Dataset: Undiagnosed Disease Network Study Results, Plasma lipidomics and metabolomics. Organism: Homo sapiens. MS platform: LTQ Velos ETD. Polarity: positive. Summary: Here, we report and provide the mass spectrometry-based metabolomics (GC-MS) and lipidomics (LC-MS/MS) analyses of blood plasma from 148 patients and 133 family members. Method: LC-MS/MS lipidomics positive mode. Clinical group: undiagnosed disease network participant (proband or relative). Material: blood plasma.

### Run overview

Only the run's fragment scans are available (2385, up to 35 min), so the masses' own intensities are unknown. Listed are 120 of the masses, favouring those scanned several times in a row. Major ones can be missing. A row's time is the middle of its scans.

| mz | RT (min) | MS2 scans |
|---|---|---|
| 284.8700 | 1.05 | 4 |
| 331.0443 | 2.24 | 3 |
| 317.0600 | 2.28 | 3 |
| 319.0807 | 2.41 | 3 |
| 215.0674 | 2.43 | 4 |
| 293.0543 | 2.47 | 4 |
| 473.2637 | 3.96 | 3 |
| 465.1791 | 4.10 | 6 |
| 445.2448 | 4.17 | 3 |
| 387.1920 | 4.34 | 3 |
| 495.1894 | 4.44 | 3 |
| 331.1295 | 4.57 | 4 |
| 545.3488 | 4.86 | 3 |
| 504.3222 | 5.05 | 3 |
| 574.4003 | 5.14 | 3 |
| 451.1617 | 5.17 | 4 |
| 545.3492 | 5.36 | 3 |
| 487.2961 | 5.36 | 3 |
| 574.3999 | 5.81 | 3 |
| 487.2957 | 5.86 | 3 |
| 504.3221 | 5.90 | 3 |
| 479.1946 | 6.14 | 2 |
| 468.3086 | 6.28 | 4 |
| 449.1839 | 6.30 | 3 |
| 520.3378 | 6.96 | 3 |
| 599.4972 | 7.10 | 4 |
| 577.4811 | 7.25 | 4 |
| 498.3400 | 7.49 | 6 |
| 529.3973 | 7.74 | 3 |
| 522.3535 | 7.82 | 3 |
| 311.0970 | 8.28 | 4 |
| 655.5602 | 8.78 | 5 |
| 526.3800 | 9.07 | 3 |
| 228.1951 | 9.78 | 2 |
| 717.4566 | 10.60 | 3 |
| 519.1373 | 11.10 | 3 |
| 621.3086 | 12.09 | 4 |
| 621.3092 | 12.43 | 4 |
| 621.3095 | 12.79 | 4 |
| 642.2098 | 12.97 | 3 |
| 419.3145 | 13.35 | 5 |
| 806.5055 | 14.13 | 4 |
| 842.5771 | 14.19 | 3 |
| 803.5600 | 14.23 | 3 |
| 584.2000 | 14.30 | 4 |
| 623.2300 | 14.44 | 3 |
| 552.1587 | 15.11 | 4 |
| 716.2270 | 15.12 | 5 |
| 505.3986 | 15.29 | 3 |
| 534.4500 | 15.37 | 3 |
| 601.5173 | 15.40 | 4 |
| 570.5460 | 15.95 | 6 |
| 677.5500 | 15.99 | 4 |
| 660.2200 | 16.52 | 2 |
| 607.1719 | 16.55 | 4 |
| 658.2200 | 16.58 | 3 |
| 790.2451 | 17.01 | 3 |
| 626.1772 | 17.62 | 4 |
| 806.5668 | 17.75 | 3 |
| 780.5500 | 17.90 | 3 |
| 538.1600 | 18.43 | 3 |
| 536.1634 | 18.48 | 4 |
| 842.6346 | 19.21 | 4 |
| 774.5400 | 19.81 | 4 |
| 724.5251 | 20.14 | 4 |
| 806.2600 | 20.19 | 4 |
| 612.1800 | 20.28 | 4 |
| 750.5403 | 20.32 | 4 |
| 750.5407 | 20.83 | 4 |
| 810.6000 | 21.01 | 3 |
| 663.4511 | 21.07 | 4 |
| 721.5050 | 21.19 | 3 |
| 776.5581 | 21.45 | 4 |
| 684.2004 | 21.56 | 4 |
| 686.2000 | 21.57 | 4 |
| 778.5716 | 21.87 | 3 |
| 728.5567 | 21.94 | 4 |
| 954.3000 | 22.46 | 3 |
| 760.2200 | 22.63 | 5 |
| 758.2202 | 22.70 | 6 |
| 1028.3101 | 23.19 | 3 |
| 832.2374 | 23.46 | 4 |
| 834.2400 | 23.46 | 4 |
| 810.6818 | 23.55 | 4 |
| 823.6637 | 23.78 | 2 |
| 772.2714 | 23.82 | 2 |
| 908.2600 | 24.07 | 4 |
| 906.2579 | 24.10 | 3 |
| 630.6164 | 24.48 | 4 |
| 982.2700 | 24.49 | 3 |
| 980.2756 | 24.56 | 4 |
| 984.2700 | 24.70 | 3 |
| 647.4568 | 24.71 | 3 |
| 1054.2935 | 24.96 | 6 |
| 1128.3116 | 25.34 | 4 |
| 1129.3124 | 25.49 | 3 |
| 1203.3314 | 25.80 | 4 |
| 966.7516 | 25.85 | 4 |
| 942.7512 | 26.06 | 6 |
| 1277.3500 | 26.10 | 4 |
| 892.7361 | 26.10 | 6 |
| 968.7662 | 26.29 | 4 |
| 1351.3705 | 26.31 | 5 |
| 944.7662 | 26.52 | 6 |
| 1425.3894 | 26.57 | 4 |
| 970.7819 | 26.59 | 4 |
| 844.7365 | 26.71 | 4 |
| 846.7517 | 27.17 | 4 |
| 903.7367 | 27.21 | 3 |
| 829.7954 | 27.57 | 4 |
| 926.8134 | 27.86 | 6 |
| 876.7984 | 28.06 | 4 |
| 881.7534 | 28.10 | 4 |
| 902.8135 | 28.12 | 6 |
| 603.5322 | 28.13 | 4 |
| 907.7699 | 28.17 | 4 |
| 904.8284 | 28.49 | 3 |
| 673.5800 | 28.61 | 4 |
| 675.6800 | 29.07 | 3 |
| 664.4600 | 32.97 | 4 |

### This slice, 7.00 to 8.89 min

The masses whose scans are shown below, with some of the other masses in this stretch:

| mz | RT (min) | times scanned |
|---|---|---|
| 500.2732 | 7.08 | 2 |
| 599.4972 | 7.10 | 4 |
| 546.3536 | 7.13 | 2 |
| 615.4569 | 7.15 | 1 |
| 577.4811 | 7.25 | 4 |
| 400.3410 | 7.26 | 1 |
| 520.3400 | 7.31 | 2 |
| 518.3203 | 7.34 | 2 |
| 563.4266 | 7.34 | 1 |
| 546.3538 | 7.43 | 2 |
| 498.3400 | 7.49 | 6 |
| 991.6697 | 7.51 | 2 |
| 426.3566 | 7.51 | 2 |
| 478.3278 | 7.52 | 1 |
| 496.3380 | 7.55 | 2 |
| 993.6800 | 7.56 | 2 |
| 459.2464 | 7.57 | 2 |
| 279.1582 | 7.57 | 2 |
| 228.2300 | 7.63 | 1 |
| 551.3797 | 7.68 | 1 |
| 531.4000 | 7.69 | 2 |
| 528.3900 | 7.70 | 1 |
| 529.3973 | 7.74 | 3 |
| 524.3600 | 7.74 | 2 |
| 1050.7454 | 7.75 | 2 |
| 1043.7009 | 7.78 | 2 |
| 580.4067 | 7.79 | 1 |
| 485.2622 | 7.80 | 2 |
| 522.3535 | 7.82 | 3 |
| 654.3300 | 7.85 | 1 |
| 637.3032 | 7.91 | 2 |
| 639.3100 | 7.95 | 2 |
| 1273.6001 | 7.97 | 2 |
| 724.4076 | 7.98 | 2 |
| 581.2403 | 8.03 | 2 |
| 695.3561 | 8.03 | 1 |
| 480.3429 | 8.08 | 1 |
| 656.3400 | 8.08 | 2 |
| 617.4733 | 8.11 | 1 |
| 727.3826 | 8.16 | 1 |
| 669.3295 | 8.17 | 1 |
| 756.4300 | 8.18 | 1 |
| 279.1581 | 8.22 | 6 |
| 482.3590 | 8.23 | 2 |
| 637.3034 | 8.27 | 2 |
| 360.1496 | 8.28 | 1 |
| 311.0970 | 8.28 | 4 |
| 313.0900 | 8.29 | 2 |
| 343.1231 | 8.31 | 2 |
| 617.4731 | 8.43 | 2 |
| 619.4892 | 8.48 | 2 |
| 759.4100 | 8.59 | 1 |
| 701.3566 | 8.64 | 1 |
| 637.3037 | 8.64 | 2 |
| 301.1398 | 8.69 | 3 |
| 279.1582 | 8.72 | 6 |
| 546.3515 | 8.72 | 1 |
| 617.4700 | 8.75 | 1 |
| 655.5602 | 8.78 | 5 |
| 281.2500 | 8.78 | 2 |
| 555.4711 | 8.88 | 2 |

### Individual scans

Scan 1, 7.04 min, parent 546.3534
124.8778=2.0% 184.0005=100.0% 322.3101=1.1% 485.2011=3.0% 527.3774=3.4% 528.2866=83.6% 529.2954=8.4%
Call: Tentative composition C28H53NO7P+. This scan alone may not settle the call.
Assigned peaks:
- 184.0005 C3H7NO6P+

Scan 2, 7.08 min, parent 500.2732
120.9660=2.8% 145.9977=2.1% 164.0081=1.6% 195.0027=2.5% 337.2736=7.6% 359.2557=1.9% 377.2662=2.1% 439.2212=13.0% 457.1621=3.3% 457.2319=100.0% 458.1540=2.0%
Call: A weak lead: LPE 18:2, C23H44NO7P, [M+Na]+.
Assigned peaks:
- 457.2319 C21H39NaO7P+ (loss of C2H5N)
- 439.2212 C21H37NaO6P+ (loss of C2H7NO)
- 337.2736 C21H37O3+ (loss of C2H7NNaO4P)

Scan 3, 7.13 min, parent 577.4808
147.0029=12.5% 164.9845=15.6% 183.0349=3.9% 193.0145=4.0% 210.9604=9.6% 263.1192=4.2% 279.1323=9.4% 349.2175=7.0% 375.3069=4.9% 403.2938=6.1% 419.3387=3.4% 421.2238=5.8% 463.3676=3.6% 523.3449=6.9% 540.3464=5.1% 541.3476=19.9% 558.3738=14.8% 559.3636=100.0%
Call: Tentative composition C36H65O5+. This scan alone may not settle the call. Much of the strong signal is not assigned to this ion.

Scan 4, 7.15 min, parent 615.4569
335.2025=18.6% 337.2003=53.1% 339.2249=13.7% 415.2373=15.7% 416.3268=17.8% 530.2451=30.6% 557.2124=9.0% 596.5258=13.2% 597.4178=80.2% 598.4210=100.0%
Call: Tentative composition C36H64NaO6+. This scan alone may not settle the call.

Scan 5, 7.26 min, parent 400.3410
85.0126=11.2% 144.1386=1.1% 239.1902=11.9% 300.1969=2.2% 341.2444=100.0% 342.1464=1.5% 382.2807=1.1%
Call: Tentative composition C23H46NO4+. This scan alone may not settle the call. Much of the strong signal is not assigned to this ion.

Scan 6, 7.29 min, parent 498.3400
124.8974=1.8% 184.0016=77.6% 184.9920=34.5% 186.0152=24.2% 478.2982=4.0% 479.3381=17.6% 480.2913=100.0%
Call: Tentative composition C27H48NO7+. This scan alone may not settle the call. Much of the strong signal is not assigned to this ion.

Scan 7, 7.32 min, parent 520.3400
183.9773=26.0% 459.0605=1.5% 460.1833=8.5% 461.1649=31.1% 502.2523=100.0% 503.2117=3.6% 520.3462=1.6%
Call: Ion formula C26H51NO7P+; adduct and structure open. This scan alone may not settle the call. Much of the strong signal is not assigned to this ion.

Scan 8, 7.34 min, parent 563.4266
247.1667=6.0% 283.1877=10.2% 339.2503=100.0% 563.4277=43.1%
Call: Tentative composition C32H60NaO6+.
Assigned peaks:
- 563.4277 C32H60NaO6+ (precursor)
- 339.2503 C18H36NaO4+
- 283.1877 C14H28NaO4+
- 247.1667 C14H24NaO2+

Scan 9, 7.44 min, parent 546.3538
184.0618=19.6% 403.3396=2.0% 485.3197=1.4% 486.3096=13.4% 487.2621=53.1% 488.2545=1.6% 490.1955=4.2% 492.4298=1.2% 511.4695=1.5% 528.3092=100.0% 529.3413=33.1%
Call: Tentative composition C28H53NO7P+. This scan alone may not settle the call. Much of the strong signal is not assigned to this ion.

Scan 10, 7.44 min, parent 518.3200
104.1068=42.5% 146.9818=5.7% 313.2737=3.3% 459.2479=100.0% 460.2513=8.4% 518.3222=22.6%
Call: Probably LPC 16:0, C24H50NO7P, as [M+Na]+.
Assigned peaks:
- 518.3222 C24H50NNaO7P+ (precursor)
- 459.2479 C21H41NaO7P+ (loss of C3H9N)
- 146.9818 C2H5NaO4P+
- 104.1068 C5H14NO+

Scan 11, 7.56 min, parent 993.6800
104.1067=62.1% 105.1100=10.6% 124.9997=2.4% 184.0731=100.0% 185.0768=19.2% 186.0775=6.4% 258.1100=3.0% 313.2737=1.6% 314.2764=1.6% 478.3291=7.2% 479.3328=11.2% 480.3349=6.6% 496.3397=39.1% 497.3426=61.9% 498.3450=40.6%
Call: Tentative composition C48H101N2O14P2+. What was isolated is the M+2 isotope of that ion.

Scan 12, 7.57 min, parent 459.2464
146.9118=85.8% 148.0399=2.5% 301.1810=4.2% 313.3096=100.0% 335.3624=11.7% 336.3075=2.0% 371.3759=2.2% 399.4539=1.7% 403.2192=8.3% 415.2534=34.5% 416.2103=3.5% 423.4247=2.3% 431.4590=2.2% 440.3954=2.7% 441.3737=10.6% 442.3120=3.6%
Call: Tentative composition C21H41NaO7P+. This scan alone may not settle the call.

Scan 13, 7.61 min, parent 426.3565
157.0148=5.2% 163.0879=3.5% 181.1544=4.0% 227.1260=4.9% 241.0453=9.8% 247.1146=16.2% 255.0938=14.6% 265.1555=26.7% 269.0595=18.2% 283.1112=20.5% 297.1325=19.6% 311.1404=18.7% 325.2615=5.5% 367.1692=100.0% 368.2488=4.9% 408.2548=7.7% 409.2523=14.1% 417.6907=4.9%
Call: Ion formula C25H48NO4+; adduct and structure open. This scan alone may not settle the call. Much of the strong signal is not assigned to this ion.

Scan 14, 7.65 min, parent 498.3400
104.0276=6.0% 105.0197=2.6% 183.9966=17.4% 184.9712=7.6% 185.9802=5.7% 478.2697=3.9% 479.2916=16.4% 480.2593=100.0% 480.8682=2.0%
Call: Tentative composition C27H48NO7+. This scan alone may not settle the call. Much of the strong signal is not assigned to this ion.

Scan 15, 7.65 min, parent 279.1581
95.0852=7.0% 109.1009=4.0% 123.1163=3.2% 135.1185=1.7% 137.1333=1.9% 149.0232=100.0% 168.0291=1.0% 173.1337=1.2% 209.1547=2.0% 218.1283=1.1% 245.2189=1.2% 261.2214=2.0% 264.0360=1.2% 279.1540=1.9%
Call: [M+H]+ of C16H22O4; a weak lead is Dibutyl phthalate, CCCCOC(=O)c1ccccc1C(=O)OCCCC or something close to it. Class: Benzene and substituted derivatives.
Assigned peaks:
- 149.0232 C8H5O3+ (loss of C8H18O)
- 95.0852 C7H11+ (loss of C9H12O4)

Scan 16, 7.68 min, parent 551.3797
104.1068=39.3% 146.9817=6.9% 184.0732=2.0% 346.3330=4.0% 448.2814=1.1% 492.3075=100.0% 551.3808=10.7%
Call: Precursor loses C3H9N to 492.3075. By mass alone: 104.1068 C5H14NO+.

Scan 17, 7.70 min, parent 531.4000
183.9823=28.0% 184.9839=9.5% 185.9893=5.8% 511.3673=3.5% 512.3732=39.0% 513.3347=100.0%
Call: Tentative composition C33H55O5+. This scan alone may not settle the call. Much of the strong signal is not assigned to this ion.

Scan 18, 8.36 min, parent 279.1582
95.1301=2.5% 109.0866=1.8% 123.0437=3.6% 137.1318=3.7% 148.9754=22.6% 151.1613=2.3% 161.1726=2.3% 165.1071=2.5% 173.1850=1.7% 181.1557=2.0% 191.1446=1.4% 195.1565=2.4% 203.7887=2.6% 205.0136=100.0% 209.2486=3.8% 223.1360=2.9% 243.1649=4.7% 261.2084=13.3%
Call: Ion formula C16H23O4+; adduct and structure open. This scan alone may not settle the call. Much of the strong signal is not assigned to this ion.

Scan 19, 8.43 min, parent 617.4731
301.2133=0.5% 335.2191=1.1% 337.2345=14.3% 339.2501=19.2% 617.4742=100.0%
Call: Tentative composition C36H66NaO6+.
Assigned peaks:
- 617.4742 C36H66NaO6+ (precursor)
- 339.2501 C18H36NaO4+
- 337.2345 C18H34NaO4+
- 335.2191 C18H32NaO4+

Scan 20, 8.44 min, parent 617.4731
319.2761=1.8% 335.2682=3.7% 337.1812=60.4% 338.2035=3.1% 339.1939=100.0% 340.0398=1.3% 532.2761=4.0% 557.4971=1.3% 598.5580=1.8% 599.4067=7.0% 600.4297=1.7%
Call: Tentative composition C36H66NaO6+. This scan alone may not settle the call.

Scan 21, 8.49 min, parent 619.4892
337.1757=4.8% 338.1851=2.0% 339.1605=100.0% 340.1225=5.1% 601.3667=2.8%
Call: Tentative composition C36H68NaO6+. This scan alone may not settle the call.

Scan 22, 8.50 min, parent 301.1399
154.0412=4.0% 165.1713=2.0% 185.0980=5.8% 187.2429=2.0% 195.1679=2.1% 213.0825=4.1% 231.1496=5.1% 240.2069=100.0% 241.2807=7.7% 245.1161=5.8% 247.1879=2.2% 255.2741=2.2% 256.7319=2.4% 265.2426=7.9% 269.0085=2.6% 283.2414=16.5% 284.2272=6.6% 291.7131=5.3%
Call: Tentative composition C16H22NaO4+. This scan alone may not settle the call.

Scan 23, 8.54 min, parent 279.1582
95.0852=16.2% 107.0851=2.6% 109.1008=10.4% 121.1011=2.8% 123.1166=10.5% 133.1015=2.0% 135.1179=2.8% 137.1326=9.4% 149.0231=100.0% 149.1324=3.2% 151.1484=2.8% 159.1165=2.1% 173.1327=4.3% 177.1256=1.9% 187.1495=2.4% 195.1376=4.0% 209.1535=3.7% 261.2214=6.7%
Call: Likely formula C16H22O4 ([M+H]+, ion C16H23O4+). Class: Benzene and substituted derivatives.
Assigned peaks:
- 173.1327 C13H17+ (loss of C3H6O4)
- 149.0231 C8H5O3+ (loss of C8H18O)
- 137.1326 C10H17+ (loss of C6H6O4)
- 123.1166 C9H15+ (loss of C7H8O4)
- 109.1008 C8H13+ (loss of C8H10O4)
- 95.0852 C7H11+ (loss of C9H12O4)

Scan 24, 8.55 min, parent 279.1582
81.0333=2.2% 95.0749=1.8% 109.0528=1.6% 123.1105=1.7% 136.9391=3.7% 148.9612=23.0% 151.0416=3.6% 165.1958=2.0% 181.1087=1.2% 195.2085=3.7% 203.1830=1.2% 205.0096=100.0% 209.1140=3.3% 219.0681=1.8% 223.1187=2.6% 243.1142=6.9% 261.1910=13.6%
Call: Ion formula C16H23O4+; adduct and structure open. This scan alone may not settle the call. Much of the strong signal is not assigned to this ion.

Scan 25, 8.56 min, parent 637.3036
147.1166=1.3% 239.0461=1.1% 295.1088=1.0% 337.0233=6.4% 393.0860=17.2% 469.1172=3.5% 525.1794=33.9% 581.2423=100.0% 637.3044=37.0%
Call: Precursor loses C4H8 to 581.2423. Ranked ion formulas (unconfirmed): C29H49O15+, score 0.80. Top candidate: [M+H]+ of C29H48O15. If C29H49O15+: peaks explained: 581.2423 C25H41O15+, 525.1794 C21H33O15+, 393.0860 C11H21O15+.

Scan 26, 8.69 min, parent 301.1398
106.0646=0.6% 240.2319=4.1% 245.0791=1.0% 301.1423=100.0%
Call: Tentative composition C16H22NaO4+.

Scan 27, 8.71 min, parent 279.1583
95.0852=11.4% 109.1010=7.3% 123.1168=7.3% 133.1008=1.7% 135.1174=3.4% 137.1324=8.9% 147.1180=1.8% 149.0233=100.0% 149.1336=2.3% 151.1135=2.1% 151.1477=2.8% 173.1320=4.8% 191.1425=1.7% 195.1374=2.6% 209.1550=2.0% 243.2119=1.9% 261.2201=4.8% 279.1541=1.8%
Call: Likely formula C16H22O4 ([M+H]+, ion C16H23O4+). Class: Benzene and substituted derivatives.
Assigned peaks:
- 173.1320 C13H17+ (loss of C3H6O4)
- 149.0233 C8H5O3+ (loss of C8H18O)
- 137.1324 C10H17+ (loss of C6H6O4)
- 123.1168 C9H15+ (loss of C7H8O4)
- 109.1010 C8H13+ (loss of C8H10O4)
- 95.0852 C7H11+ (loss of C9H12O4)

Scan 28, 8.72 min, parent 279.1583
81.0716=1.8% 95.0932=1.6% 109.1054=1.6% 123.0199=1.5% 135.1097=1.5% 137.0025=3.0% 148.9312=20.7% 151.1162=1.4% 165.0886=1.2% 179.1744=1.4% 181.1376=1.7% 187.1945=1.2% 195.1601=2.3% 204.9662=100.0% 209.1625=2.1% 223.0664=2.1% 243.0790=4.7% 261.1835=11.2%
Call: Ion formula C16H23O4+; adduct and structure open. This scan alone may not settle the call. Much of the strong signal is not assigned to this ion.

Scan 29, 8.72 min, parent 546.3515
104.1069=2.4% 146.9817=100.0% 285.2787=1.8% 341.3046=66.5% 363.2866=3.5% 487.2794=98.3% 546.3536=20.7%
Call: Probably LPC 18:0, C26H54NO7P, as [M+Na]+.
Assigned peaks:
- 546.3536 C26H54NNaO7P+ (precursor)
- 487.2794 C23H45NaO7P+ (loss of C3H9N)
- 341.3046 C21H41O3+
- 146.9817 C2H5NaO4P+

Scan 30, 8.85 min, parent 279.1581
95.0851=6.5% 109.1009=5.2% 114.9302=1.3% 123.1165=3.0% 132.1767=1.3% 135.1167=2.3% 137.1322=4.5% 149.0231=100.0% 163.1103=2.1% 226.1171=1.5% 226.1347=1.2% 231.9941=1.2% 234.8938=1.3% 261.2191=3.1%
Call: [M+H]+ of C16H22O4; a weak lead is Dibutyl phthalate, CCCCOC(=O)c1ccccc1C(=O)OCCCC or something close to it. Class: Benzene and substituted derivatives.
Assigned peaks:
- 149.0231 C8H5O3+ (loss of C8H18O)
- 137.1322 C10H17+ (loss of C6H6O4)
- 109.1009 C8H13+ (loss of C8H10O4)
- 95.0851 C7H11+ (loss of C9H12O4)

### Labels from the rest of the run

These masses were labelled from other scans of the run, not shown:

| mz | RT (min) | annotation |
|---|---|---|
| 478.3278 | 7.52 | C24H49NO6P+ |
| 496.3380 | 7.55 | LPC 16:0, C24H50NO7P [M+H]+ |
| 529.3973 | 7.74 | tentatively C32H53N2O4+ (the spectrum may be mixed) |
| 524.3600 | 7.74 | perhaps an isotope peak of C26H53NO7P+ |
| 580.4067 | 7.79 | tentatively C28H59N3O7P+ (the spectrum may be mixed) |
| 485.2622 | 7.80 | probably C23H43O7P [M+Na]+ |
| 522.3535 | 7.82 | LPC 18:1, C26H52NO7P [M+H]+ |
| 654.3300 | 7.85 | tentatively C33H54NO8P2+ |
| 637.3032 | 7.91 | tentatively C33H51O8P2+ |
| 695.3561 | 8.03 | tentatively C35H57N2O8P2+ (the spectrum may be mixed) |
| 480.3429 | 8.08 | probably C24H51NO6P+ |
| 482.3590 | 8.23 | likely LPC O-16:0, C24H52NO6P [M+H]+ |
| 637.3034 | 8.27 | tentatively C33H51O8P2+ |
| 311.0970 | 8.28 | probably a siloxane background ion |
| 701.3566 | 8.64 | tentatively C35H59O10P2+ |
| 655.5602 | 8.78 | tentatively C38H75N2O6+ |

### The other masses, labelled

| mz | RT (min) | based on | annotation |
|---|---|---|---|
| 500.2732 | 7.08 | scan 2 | tentatively LPE 18:2, C23H44NO7P [M+Na]+ |
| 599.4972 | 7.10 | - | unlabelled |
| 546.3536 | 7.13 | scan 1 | tentatively C28H53NO7P+ |
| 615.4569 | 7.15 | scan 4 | tentatively C36H64NaO6+ |
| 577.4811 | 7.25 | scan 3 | tentatively C36H65O5+ (the spectrum may be mixed) |
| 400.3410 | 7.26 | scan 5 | tentatively C23H46NO4+ (the spectrum may be mixed) |
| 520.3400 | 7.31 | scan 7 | probably C26H51NO7P+ (the spectrum may be mixed) |
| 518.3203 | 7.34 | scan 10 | likely LPC 16:0, C24H50NO7P [M+Na]+ |
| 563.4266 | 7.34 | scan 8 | tentatively C32H60NaO6+ |
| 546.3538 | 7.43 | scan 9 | tentatively C28H53NO7P+ (the spectrum may be mixed) |
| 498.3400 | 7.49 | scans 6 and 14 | tentatively C27H48NO7+ (the spectrum may be mixed) |
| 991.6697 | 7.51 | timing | probably [2M+H]+ of the molecule that gives 496.3380 (LPC 16:0) |
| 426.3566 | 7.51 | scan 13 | probably C25H48NO4+ (the spectrum may be mixed) |
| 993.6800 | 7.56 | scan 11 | perhaps an isotope peak of C48H101N2O14P2+ |
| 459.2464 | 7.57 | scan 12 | tentatively C21H41NaO7P+ |
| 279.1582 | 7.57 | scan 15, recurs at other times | tentatively Dibutyl phthalate or an isomer, C16H22O4 [M+H]+, usually a lab contaminant (perhaps background, or a peak's tail) |
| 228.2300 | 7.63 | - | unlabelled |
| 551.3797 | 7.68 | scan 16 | unlabelled |
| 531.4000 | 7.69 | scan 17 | tentatively C33H55O5+ (the spectrum may be mixed) |
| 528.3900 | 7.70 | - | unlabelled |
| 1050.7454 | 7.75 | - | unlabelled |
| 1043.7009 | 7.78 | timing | probably [2M+H]+ of the molecule that gives 522.3535 (LPC 18:1) |
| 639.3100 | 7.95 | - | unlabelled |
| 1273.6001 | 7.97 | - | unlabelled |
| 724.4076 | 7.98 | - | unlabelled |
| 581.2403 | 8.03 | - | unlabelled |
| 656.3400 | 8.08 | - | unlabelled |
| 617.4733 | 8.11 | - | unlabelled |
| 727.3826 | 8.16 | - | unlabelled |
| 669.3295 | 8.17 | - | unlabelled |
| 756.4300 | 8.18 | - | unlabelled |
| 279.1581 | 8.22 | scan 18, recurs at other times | probably C16H23O4+ (the spectrum may be mixed) (perhaps background, or a peak's tail) |
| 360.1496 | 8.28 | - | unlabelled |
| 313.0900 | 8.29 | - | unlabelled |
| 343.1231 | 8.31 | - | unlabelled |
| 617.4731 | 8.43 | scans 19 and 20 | tentatively C36H66NaO6+ |
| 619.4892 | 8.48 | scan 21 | tentatively C36H68NaO6+ |
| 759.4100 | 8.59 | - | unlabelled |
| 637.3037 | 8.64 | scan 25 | unlabelled |
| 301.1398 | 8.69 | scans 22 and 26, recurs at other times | tentatively C16H22NaO4+ (perhaps background, or a peak's tail) |
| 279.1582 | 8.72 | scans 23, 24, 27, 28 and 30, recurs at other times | tentatively Dibutyl phthalate or an isomer, C16H22O4 [M+H]+, usually a lab contaminant (perhaps background, or a peak's tail) |
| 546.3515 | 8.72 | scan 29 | likely LPC 18:0, C26H54NO7P [M+Na]+ |
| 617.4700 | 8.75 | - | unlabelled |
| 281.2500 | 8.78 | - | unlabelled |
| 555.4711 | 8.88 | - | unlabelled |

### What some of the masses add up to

- At 7.55 min, 2 masses probably come from one molecule, LPC 16:0 (C24H50NO7P): 496.3380 [M+H]+ and 991.6697 [2M+H]+.
- At 7.82 min, 2 masses probably come from one molecule, LPC 18:1 (C26H52NO7P): 522.3535 [M+H]+ and 1043.7009 [2M+H]+.